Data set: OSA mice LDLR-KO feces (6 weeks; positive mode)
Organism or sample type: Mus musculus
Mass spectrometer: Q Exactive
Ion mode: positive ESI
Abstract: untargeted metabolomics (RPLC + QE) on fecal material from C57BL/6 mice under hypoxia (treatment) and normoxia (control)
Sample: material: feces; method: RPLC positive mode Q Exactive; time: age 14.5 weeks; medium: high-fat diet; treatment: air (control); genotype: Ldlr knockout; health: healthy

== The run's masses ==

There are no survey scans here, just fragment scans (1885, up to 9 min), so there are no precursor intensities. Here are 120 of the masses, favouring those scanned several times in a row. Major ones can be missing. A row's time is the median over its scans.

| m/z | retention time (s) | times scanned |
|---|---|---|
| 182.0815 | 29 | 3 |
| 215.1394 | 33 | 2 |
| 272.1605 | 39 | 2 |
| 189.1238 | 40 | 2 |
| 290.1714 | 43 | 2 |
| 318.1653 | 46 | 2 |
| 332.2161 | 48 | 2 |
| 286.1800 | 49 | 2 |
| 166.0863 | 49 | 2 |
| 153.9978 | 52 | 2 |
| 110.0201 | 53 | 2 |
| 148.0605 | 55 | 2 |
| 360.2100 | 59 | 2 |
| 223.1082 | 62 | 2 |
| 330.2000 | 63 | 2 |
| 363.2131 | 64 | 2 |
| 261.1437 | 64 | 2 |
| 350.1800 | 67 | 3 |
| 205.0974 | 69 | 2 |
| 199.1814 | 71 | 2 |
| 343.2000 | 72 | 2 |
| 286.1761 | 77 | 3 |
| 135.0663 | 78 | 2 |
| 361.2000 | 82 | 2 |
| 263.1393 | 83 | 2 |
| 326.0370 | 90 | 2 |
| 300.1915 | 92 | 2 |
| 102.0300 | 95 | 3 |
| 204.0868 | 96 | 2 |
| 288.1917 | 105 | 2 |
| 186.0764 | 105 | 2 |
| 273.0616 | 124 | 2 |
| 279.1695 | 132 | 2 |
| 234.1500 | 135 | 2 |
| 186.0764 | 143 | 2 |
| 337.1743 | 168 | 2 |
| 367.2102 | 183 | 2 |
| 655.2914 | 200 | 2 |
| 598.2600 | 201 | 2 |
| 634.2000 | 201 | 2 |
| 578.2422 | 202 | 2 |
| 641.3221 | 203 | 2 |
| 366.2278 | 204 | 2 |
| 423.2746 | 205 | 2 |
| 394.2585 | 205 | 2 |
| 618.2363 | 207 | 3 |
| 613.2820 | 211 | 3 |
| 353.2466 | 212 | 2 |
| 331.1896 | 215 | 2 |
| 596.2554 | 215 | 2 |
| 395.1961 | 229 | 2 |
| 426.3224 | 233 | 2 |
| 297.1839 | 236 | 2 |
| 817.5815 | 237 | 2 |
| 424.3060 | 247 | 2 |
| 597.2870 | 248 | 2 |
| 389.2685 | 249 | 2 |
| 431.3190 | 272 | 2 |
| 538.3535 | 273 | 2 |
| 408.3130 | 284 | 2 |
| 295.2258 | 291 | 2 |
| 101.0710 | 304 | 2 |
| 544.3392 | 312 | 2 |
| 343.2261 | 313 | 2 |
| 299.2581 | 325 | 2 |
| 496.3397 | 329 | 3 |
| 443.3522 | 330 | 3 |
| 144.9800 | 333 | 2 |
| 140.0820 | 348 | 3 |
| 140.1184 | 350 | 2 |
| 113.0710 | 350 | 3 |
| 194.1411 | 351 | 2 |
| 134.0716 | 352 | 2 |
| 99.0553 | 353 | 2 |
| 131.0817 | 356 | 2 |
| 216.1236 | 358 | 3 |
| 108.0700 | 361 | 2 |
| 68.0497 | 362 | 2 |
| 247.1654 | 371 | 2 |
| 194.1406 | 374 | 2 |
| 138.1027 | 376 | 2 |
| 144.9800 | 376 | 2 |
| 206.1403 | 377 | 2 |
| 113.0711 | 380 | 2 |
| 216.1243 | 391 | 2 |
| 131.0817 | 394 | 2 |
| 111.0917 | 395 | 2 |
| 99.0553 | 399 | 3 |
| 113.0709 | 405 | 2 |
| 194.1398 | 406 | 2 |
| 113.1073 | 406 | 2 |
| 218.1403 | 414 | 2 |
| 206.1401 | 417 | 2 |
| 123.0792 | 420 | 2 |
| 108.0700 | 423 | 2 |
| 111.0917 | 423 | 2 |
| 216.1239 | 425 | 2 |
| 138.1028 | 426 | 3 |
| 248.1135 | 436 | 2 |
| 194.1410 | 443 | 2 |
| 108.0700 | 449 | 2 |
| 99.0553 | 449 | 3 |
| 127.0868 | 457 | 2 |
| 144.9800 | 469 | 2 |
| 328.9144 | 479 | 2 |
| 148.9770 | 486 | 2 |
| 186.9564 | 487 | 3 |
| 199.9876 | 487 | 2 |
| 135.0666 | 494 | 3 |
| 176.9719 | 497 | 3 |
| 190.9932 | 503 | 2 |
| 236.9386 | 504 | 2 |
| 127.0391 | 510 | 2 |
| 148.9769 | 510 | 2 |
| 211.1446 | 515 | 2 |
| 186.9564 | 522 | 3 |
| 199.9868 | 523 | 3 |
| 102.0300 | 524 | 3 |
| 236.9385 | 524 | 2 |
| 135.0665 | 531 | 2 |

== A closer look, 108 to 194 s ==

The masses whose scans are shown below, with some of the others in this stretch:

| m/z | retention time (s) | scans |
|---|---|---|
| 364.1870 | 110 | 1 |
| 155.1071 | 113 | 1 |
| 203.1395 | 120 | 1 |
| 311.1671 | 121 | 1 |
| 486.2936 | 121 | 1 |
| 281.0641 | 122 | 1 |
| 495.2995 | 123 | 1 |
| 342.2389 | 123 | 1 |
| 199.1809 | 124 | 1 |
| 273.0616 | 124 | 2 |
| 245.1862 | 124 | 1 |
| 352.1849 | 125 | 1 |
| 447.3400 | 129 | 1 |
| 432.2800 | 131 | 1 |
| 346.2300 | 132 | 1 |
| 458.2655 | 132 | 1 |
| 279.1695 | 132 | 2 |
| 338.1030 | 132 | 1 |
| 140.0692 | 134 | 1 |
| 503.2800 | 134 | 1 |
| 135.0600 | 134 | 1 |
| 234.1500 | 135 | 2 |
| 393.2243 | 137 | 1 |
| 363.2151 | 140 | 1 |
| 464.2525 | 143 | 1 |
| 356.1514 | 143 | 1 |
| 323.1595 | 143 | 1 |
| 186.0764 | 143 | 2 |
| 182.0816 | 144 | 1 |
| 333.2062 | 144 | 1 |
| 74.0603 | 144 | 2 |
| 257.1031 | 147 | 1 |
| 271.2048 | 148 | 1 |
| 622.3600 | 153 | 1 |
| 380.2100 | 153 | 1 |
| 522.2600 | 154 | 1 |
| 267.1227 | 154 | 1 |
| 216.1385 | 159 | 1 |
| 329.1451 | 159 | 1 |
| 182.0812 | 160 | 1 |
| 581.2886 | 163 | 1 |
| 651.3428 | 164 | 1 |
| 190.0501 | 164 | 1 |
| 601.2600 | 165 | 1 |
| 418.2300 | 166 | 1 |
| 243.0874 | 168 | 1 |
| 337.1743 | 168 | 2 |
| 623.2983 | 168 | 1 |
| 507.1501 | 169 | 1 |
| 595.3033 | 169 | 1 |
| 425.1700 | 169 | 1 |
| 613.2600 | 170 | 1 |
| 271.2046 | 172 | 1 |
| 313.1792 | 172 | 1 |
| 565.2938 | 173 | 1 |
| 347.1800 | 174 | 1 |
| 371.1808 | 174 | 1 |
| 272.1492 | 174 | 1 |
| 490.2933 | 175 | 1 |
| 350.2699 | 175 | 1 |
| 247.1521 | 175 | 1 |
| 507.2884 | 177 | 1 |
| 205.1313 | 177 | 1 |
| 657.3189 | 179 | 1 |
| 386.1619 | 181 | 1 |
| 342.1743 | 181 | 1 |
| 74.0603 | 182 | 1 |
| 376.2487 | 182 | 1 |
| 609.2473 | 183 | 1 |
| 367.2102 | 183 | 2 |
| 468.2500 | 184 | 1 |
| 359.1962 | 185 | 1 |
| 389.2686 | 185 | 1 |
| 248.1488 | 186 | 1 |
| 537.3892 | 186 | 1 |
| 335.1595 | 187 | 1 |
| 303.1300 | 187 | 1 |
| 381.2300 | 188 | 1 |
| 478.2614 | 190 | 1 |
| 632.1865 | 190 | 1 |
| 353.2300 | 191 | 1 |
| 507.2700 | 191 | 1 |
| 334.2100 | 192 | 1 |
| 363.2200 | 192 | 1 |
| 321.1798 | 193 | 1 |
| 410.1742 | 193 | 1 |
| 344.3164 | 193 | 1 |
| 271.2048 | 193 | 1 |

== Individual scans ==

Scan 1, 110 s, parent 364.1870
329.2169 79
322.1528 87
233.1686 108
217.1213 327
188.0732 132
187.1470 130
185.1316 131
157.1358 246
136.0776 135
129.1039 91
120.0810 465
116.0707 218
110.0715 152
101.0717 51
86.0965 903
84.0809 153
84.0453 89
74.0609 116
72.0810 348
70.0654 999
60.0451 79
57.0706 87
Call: Ion formula probably C15H30N3O5S+. (p = 0.70).
Peaks:
- m/z 57.0706 C4H9+
- m/z 60.0451 C2H6NO+
- m/z 70.0654 C4H8N+
- m/z 72.0810 C4H10N+
- m/z 74.0609 C3H8NO+
- m/z 84.0453 C4H6NO+
- m/z 84.0809 C5H10N+
- m/z 86.0965 C5H12N+
- m/z 101.0717 C4H9N2O+
- m/z 110.0715 C5H8N3+
- m/z 116.0707 C5H10NO2+
- m/z 120.0810 C8H10N+
- m/z 185.1316 C14H17+
- m/z 187.1470 C14H19+
- m/z 188.0732 C8H14NO2S+
- m/z 233.1686 C11H25N2OS+

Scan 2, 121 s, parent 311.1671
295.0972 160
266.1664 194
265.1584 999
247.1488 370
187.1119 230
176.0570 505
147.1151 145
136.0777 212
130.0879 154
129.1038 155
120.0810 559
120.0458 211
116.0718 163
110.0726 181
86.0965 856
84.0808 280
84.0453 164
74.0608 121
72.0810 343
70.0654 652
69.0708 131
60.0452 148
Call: By mass alone: 86.0965 C5H12N+, 84.0808 C5H10N+, 84.0453 C4H6NO+, 74.0608 C3H8NO+, 72.0810 C4H10N+, 70.0654 C4H8N+, 69.0708 C5H9+, 60.0452 C2H6NO+.

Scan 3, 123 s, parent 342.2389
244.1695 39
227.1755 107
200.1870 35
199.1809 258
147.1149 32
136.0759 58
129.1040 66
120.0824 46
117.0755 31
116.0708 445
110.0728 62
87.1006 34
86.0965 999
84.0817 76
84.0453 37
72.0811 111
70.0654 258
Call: [M+H]+ of C17H31N3O4; a weak lead is Ile-Ile-Pro, CCC(C)C(N)C(=O)NC(C(=O)N1CCCC1C(=O)O)C(C)CC or something close to it. (p = 0.52). Likely class: Carboxylic acids and derivatives.
Chance of each structure for C17H31N3O4 [M+H]+:
- Ile-Ile-Pro, CCC(C)C(N)C(=O)NC(C(=O)N1CCCC1C(=O)O)C(C)CC 0.25
- Ile-Leu-Pro, CCC(C)C(N)C(=O)NC(CC(C)C)C(=O)N1CCCC1C(=O)O 0.08
- Leu-Ile-Pro, CCC(C)C(NC(=O)C(N)CC(C)C)C(=O)N1CCCC1C(=O)O 0.05
- Leu-Leu-Pro, CC(C)CC(N)C(=O)NC(CC(C)C)C(=O)N1CCCC1C(=O)O 0.05
- not listed 0.57
Peaks:
- m/z 70.0654 C4H8N+
- m/z 72.0811 C4H10N+
- m/z 84.0817 C5H10N+
- m/z 86.0965 C5H12N+
- m/z 116.0708 C5H10NO2+
- m/z 136.0759 C8H10NO+
- m/z 199.1809 C11H23N2O+
- m/z 227.1755 C12H23N2O2+

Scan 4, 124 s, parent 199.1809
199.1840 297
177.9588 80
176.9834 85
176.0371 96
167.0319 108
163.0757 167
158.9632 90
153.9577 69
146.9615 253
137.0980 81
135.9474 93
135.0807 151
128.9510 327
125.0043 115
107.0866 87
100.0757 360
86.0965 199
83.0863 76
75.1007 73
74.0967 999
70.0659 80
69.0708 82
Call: C11H23N2O+; most likely C11H22N2O as [M+H]+. No structure assigned. This scan alone may not settle the call. (p = 0.80).
Chance of each structure for C11H22N2O [M+H]+:
- 3-cyclohexyl-1,1-diethylurea, CCN(CC)C(=O)NC1CCCCC1 0.23
- not listed 0.77
Peaks:
- m/z 69.0708 C5H9+
- m/z 70.0659 C4H8N+
- m/z 74.0967 C4H12N+
- m/z 83.0863 C6H11+
- m/z 86.0965 C5H12N+
- m/z 100.0757 C5H10NO+
- m/z 107.0866 C8H11+

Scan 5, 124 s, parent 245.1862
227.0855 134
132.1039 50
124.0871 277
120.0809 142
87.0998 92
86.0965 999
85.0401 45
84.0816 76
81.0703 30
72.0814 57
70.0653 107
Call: Likely Leucylleucine, CC(C)CC(N)C(=O)NC(CC(C)C)C(=O)O or a close isomer (C12H24N2O3, [M+H]+). (p = 0.72). Likely class: Carboxylic acids and derivatives.
Chance of each structure for C12H24N2O3 [M+H]+:
- Leucylleucine, CC(C)CC(N)C(=O)NC(CC(C)C)C(=O)O 0.37
- H-Leu-Ile-OH, CCC(C)C(NC(=O)C(N)CC(C)C)C(=O)O 0.05
- H-Ile-Leu-OH, CCC(C)C(N)C(=O)NC(CC(C)C)C(=O)O 0.04
- Isoleucylisoleucine, CCC(C)C(N)C(=O)NC(C(=O)O)C(C)CC 0.03
- not listed 0.51
Peaks:
- m/z 70.0653 C4H8N+
- m/z 72.0814 C4H10N+
- m/z 84.0816 C5H10N+
- m/z 85.0401 C3H5N2O+
- m/z 86.0965 C5H12N+
- m/z 120.0809 C8H10N+

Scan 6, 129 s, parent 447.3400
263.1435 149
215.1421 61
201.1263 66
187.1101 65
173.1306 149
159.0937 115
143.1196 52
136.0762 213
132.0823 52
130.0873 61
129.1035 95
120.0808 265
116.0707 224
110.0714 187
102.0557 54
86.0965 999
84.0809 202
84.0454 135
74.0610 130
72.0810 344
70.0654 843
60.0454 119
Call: By mass alone: 130.0873 C6H12NO2+, 129.1035 C6H13N2O+, 120.0808 C8H10N+, 116.0707 C5H10NO2+, 102.0557 C4H8NO2+, 86.0965 C5H12N+, 84.0809 C5H10N+, 84.0454 C4H6NO+, 74.0610 C3H8NO+, 72.0810 C4H10N+, 70.0654 C4H8N+, 60.0454 C2H6NO+.

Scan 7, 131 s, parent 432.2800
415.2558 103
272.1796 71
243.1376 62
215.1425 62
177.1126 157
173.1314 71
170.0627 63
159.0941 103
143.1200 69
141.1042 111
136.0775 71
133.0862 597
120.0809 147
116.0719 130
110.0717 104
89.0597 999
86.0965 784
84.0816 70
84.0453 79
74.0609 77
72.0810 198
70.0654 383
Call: Ion formula C18H42NO10+; adduct and structure open. (p = 0.98). Likely class: Organooxygen compounds. This scan alone may not settle the call.
Peaks:
- m/z 89.0597 C4H9O2+
- m/z 133.0862 C6H13O3+
- m/z 173.1314 C13H17+
- m/z 177.1126 C8H17O4+
- m/z 215.1425 C15H19O+
- m/z 415.2558 C18H39O10+

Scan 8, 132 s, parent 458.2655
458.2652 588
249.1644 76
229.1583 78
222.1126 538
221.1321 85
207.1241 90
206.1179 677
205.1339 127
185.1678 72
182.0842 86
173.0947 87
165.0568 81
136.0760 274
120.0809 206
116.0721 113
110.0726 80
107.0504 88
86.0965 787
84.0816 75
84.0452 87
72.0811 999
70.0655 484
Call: Candidate ion formulas, none certain: C25H36N3O5+ 0.15. By mass alone: 120.0809 C8H10N+, 86.0965 C5H12N+, 84.0816 C5H10N+, 84.0452 C4H6NO+, 72.0811 C4H10N+, 70.0655 C4H8N+.

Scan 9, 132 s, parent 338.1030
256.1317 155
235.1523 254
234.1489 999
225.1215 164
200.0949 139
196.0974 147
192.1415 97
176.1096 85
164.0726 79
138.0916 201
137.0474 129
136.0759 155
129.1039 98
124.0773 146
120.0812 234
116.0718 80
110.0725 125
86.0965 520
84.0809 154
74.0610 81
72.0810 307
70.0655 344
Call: By mass alone: 120.0812 C8H10N+, 116.0718 C5H10NO2+, 86.0965 C5H12N+, 84.0809 C5H10N+, 74.0610 C3H8NO+, 72.0810 C4H10N+, 70.0655 C4H8N+.

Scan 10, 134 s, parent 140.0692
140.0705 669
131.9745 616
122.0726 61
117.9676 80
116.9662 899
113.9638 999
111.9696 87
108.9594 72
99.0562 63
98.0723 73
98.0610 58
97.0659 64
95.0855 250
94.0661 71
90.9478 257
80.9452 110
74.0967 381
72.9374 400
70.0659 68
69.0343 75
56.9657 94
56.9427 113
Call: By mass alone: 99.0562 C4H7N2O+, 98.0610 C5H8NO+, 70.0659 C4H8N+.

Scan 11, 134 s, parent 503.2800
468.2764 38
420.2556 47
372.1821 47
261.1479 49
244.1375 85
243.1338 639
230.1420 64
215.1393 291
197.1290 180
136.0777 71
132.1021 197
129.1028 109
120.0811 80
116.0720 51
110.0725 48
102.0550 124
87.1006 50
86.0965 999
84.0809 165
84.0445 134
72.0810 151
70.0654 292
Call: By mass alone: 129.1028 C6H13N2O+, 120.0811 C8H10N+, 102.0550 C4H8NO2+, 86.0965 C5H12N+, 84.0809 C5H10N+, 84.0445 C4H6NO+, 72.0810 C4H10N+, 70.0654 C4H8N+.

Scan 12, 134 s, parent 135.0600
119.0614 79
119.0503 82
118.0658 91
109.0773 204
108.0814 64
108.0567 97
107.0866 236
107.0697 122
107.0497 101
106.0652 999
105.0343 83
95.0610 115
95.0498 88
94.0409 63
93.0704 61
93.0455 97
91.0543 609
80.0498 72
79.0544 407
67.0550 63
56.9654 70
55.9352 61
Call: No confident match or formula.

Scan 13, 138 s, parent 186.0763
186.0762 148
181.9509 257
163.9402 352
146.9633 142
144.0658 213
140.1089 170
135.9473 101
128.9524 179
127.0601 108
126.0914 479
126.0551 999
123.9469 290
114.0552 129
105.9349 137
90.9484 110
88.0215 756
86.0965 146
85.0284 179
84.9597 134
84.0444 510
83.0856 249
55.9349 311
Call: Ion formula C8H12NO4+; adduct and structure open.

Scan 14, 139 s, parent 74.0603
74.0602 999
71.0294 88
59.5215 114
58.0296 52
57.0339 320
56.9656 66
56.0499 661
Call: C3H8NO+; most likely C3H7NO as [M+H]+. No structure assigned. (p = 0.99).
Chance of each structure for C3H7NO [M+H]+:
- Aminoacetone, CC(=O)CN 0.26
- Propanamide, CCC(N)=O 0.04
- 3-Aminopropanal, NCCC=O 0.03
- not listed 0.67
Peaks:
- m/z 56.0499 C3H6N+
- m/z 57.0339 C3H5O+
- m/z 58.0296 C2H4NO+
- m/z 74.0602 C3H8NO+ precursor

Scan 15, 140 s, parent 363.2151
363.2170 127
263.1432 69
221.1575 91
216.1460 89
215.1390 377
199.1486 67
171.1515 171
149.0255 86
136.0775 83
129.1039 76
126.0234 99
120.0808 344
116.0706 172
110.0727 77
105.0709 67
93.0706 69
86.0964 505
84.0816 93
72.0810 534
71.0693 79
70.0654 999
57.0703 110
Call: By mass alone: 120.0808 C8H10N+, 116.0706 C5H10NO2+, 105.0709 C8H9+, 93.0706 C7H9+, 86.0964 C5H12N+, 84.0816 C5H10N+, 72.0810 C4H10N+, 70.0654 C4H8N+, 57.0703 C4H9+.

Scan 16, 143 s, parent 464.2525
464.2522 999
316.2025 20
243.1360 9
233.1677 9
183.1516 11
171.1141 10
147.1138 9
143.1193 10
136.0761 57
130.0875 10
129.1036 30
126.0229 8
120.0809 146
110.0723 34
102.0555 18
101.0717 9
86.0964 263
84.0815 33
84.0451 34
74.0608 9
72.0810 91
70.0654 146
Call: Ion formula probably C25H35N3NaO4+. Another ion of the same compound would help confirm this. (p = 0.77).
Peaks:
- m/z 70.0654 C4H8N+
- m/z 72.0810 C4H10N+
- m/z 84.0451 C4H6NO+
- m/z 84.0815 C5H10N+
- m/z 86.0964 C5H12N+
- m/z 102.0555 C4H8NO2+
- m/z 120.0809 C8H10N+
- m/z 136.0761 C8H10NO+
- m/z 464.2522 C25H35N3NaO4+ precursor

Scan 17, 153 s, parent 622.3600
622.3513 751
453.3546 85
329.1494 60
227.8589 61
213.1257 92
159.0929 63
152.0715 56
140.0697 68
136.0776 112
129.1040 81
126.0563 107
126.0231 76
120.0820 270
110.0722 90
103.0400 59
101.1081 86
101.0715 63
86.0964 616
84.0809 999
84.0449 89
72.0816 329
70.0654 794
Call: By mass alone: 152.0715 C8H10NO2+, 101.1081 C5H13N2+, 101.0715 C4H9N2O+, 86.0964 C5H12N+, 84.0809 C5H10N+, 84.0449 C4H6NO+, 72.0816 C4H10N+, 70.0654 C4H8N+.

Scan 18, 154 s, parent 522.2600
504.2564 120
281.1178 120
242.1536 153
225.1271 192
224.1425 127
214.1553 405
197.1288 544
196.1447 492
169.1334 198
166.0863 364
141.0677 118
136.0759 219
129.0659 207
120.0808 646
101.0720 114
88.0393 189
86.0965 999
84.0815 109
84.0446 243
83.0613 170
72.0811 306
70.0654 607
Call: By mass alone: 120.0808 C8H10N+, 101.0720 C4H9N2O+, 88.0393 C3H6NO2+, 86.0965 C5H12N+, 84.0815 C5H10N+, 84.0446 C4H6NO+, 83.0613 C4H7N2+, 72.0811 C4H10N+, 70.0654 C4H8N+.

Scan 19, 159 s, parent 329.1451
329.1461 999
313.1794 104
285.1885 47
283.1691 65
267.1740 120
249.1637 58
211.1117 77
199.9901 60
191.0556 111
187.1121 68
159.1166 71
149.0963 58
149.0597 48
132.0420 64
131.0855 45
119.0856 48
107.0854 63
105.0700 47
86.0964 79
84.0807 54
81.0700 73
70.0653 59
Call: By mass alone: 159.1166 C12H15+, 131.0855 C10H11+, 119.0856 C9H11+, 107.0854 C8H11+, 105.0700 C8H9+, 86.0964 C5H12N+, 84.0807 C5H10N+, 81.0700 C6H9+, 70.0653 C4H8N+.

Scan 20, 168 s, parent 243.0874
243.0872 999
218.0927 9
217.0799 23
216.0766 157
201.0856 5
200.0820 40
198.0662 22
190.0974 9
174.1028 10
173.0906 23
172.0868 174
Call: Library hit: lumichrome; C12H10N4O2; [M+H]+; Cc1cc2nc3[nH]c(=O)[nH]c(=O)c3nc2cc1C. (Organoheterocyclic compounds / Pteridines and derivatives).
Peaks:
- m/z 172.0868 C10H10N3+
- m/z 198.0662 C11H8N3O+
- m/z 200.0820 C11H10N3O+
- m/z 216.0766 C11H10N3O2+
- m/z 243.0872 C12H11N4O2+ precursor

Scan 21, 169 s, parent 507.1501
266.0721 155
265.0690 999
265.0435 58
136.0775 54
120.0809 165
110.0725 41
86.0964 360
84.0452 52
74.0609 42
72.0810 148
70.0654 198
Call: Comes out with scan 20, and the two masses fit one molecule, C12H10N4O2, as [M+H]+ there and [2M+Na]+ here. From this scan alone: By mass alone: 120.0809 C8H10N+, 86.0964 C5H12N+, 84.0452 C4H6NO+, 72.0810 C4H10N+, 70.0654 C4H8N+.

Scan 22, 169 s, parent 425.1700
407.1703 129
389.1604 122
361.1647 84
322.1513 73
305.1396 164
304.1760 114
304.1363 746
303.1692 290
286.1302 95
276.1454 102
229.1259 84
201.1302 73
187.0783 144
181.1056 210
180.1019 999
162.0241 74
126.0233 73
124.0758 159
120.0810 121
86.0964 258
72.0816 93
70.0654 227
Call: By mass alone: 120.0810 C8H10N+, 86.0964 C5H12N+, 72.0816 C4H10N+, 70.0654 C4H8N+.

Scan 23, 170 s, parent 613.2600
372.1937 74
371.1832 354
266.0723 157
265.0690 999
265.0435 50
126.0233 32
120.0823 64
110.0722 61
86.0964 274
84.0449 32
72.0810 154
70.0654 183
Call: By mass alone: 86.0964 C5H12N+, 72.0810 C4H10N+, 70.0654 C4H8N+.

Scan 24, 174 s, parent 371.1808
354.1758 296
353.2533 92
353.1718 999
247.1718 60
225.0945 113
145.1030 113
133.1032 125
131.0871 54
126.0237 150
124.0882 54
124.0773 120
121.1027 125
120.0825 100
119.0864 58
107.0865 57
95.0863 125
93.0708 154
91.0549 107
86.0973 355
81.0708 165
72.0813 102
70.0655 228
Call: Neutral losses: H2O to 353.1718. By mass alone: 119.0864 C9H11+, 107.0865 C8H11+, 95.0863 C7H11+, 93.0708 C7H9+, 91.0549 C7H7+, 86.0973 C5H12N+, 81.0708 C6H9+, 72.0813 C4H10N+, 70.0655 C4H8N+.

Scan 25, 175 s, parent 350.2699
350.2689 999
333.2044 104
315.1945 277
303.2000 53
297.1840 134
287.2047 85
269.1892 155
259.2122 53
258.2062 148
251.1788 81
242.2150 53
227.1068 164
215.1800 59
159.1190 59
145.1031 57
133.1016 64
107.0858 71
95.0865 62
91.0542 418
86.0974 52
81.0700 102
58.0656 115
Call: Ion formula probably C21H36NO3+. (p = 0.50).
Peaks:
- m/z 58.0656 C3H8N+
- m/z 81.0700 C6H9+
- m/z 86.0974 C5H12N+
- m/z 91.0542 C7H7+
- m/z 95.0865 C7H11+
- m/z 107.0858 C8H11+
- m/z 133.1016 C10H13+
- m/z 215.1800 C16H23+
- m/z 251.1788 C19H23+
- m/z 258.2062 C14H28NO3+
- m/z 269.1892 C19H25O+
- m/z 350.2689 C21H36NO3+ precursor

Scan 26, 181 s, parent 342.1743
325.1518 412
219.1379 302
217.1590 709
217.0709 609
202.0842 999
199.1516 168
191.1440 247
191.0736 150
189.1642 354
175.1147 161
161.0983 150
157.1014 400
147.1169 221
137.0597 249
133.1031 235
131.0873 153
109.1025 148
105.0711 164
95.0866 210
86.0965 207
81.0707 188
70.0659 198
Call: Ion formula C17H28NO4S+; adduct and structure open. This scan alone may not settle the call. (p = 0.92).
Peaks:
- m/z 70.0659 C4H8N+
- m/z 81.0707 C6H9+
- m/z 86.0965 C5H12N+
- m/z 95.0866 C7H11+
- m/z 137.0597 C8H9O2+
- m/z 147.1169 C11H15+
- m/z 157.1014 C12H13+
- m/z 175.1147 C9H19OS+
- m/z 189.1642 C14H21+
- m/z 191.0736 C8H15O3S+
- m/z 191.1440 C13H19O+
- m/z 199.1516 C12H23S+
- m/z 217.1590 C15H21O+
- m/z 219.1379 C14H19O2+

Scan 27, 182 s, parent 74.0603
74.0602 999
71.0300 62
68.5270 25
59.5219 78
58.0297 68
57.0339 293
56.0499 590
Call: C3H8NO+; most likely C3H7NO as [M+H]+. No structure assigned. (p = 0.99).
Chance of each structure for C3H7NO [M+H]+:
- Aminoacetone, CC(=O)CN 0.26
- Propanamide, CCC(N)=O 0.04
- 3-Aminopropanal, NCCC=O 0.03
- not listed 0.67
Peaks:
- m/z 56.0499 C3H6N+
- m/z 57.0339 C3H5O+
- m/z 58.0297 C2H4NO+
- m/z 74.0602 C3H8NO+ precursor

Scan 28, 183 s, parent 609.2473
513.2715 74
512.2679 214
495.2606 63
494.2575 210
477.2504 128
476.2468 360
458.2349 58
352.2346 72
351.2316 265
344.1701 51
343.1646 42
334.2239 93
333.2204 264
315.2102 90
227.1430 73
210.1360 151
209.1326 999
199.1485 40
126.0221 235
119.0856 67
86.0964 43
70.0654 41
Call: C26H45N2O10S2+; most likely C26H41NO10S2 as [M+NH4]+. No structure assigned. (p = 0.83). Likely class: Steroids and steroid derivatives. This scan alone may not settle the call.
Peaks:
- m/z 70.0654 C4H8N+
- m/z 86.0964 C5H12N+
- m/z 119.0856 C9H11+
- m/z 126.0221 C2H8NO3S+
- m/z 199.1485 C15H19+
- m/z 227.1430 C16H19O+
- m/z 494.2575 C23H44NO6S2+
- m/z 512.2679 C26H42NO7S+

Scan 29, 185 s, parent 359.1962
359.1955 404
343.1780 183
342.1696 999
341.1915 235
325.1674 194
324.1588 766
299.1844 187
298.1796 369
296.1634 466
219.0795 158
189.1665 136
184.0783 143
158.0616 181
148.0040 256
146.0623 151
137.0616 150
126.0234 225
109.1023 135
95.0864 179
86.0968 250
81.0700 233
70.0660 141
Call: C20H27N2O4+; most likely C20H26N2O4 as [M+H]+. No structure assigned. (p = 0.71).
Peaks:
- m/z 70.0660 C4H8N+
- m/z 81.0700 C6H9+
- m/z 86.0968 C5H12N+
- m/z 95.0864 C7H11+
- m/z 109.1023 C8H13+
- m/z 296.1634 C19H22NO2+
- m/z 298.1796 C19H24NO2+
- m/z 324.1588 C20H22NO3+
- m/z 325.1674 C20H23NO3+•
- m/z 342.1696 C20H24NO4+
- m/z 343.1780 C20H25NO4+•
- m/z 359.1955 C20H27N2O4+ precursor

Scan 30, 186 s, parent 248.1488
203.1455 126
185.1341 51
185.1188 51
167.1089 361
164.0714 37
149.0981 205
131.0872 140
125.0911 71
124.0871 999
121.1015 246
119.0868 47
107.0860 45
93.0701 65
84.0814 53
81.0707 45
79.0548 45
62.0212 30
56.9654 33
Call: Ion formula C11H22NO5+; adduct and structure open. This scan alone may not settle the call.

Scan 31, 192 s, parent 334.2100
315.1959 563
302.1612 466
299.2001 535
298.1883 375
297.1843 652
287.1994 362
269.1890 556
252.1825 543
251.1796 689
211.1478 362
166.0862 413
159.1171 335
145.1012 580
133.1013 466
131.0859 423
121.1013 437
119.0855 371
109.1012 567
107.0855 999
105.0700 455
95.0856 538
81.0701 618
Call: Neutral losses: 2 H2O to 298.1883. By mass alone: 133.1013 C10H13+, 131.0859 C10H11+, 121.1013 C9H13+, 119.0855 C9H11+, 109.1012 C8H13+, 107.0855 C8H11+, 105.0700 C8H9+, 95.0856 C7H11+, 81.0701 C6H9+.

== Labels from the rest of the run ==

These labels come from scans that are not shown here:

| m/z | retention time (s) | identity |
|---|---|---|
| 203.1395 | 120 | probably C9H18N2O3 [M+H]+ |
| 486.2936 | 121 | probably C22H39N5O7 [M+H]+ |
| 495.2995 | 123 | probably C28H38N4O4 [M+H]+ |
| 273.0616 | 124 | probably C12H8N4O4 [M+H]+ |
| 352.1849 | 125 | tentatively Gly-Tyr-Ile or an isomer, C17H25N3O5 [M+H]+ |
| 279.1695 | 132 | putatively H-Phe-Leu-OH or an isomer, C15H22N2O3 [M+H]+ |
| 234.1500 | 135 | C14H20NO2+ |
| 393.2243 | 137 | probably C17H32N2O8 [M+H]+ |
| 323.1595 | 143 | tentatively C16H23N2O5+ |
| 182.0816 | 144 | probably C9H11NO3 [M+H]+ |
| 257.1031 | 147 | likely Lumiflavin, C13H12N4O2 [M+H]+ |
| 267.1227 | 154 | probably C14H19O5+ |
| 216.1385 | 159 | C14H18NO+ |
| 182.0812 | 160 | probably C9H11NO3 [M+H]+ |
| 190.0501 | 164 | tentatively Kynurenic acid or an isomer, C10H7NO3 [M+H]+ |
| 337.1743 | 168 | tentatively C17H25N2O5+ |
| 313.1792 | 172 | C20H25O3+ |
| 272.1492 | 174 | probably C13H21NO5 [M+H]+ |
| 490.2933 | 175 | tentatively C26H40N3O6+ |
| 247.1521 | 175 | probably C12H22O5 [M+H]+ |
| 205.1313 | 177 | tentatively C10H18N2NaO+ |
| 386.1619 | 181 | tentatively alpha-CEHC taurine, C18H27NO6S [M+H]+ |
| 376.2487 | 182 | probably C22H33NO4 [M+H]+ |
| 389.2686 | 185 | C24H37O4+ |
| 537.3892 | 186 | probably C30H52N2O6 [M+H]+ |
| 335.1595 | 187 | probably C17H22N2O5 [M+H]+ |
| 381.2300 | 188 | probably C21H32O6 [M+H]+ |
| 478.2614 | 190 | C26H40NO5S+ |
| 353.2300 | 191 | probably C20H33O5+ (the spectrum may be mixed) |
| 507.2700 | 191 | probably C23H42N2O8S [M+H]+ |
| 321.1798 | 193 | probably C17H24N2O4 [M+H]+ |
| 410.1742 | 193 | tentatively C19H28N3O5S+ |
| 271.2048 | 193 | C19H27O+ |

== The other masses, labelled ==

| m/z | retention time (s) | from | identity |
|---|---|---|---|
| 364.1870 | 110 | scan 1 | tentatively C15H30N3O5S+ |
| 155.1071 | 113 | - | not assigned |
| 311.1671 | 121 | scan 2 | not assigned |
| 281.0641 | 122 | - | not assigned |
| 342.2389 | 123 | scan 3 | tentatively Ile-Ile-Pro or an isomer, C17H31N3O4 [M+H]+ |
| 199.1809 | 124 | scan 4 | probably C11H22N2O [M+H]+ |
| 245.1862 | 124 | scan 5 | likely Leucylleucine or an isomer, C12H24N2O3 [M+H]+ |
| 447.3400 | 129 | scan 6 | not assigned |
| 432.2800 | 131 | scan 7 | probably C18H42NO10+ |
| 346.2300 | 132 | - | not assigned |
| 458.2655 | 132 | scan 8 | not assigned |
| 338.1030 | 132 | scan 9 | not assigned |
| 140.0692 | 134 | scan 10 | not assigned |
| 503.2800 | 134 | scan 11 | not assigned |
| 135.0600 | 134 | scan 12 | not assigned |
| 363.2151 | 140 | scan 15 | not assigned |
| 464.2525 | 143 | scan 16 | tentatively C25H35N3NaO4+ |
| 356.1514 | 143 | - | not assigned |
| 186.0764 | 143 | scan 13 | probably C8H12NO4+ |
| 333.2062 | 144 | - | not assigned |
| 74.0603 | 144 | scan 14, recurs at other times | probably C3H7NO [M+H]+ (perhaps background, or a peak's tail) |
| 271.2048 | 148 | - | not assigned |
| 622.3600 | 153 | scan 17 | not assigned |
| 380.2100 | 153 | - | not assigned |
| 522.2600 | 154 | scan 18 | not assigned |
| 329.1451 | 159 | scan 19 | not assigned |
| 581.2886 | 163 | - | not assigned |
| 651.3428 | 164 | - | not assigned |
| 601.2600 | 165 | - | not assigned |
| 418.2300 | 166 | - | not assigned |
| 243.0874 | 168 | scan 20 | putatively lumichrome, C12H10N4O2 [M+H]+ |
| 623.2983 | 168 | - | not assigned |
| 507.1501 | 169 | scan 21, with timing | probably [2M+Na]+ of the molecule that gives 243.0874 (putatively lumichrome) |
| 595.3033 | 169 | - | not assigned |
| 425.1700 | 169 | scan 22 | not assigned |
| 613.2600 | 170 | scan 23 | not assigned |
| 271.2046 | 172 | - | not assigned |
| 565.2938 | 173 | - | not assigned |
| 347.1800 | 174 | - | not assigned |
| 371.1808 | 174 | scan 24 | not assigned |
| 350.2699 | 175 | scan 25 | tentatively C21H36NO3+ |
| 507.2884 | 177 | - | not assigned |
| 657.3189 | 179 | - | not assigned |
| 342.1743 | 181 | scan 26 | probably C17H28NO4S+ |
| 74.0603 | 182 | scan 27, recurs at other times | probably C3H7NO [M+H]+ (perhaps background, or a peak's tail) |
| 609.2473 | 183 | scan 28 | probably C26H41NO10S2 [M+NH4]+ |
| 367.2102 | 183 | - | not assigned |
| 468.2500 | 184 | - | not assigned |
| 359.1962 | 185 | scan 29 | probably C20H26N2O4 [M+H]+ |
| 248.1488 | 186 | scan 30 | probably C11H22NO5+ |
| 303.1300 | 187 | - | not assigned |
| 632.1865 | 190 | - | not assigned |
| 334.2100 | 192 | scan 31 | not assigned |
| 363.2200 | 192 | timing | probably [M+H-H2O]+ of the molecule that gives 381.2300 (C21H32O6) |
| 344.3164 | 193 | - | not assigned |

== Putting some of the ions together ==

- At 168 s, 2 masses probably come from one molecule, putatively lumichrome (C12H10N4O2): 243.0874 [M+H]+ and 507.1501 [2M+Na]+.
- At 188 s, 2 masses probably come from one molecule, C21H32O6: 381.2300 [M+H]+ and 363.2200 [M+H-H2O]+.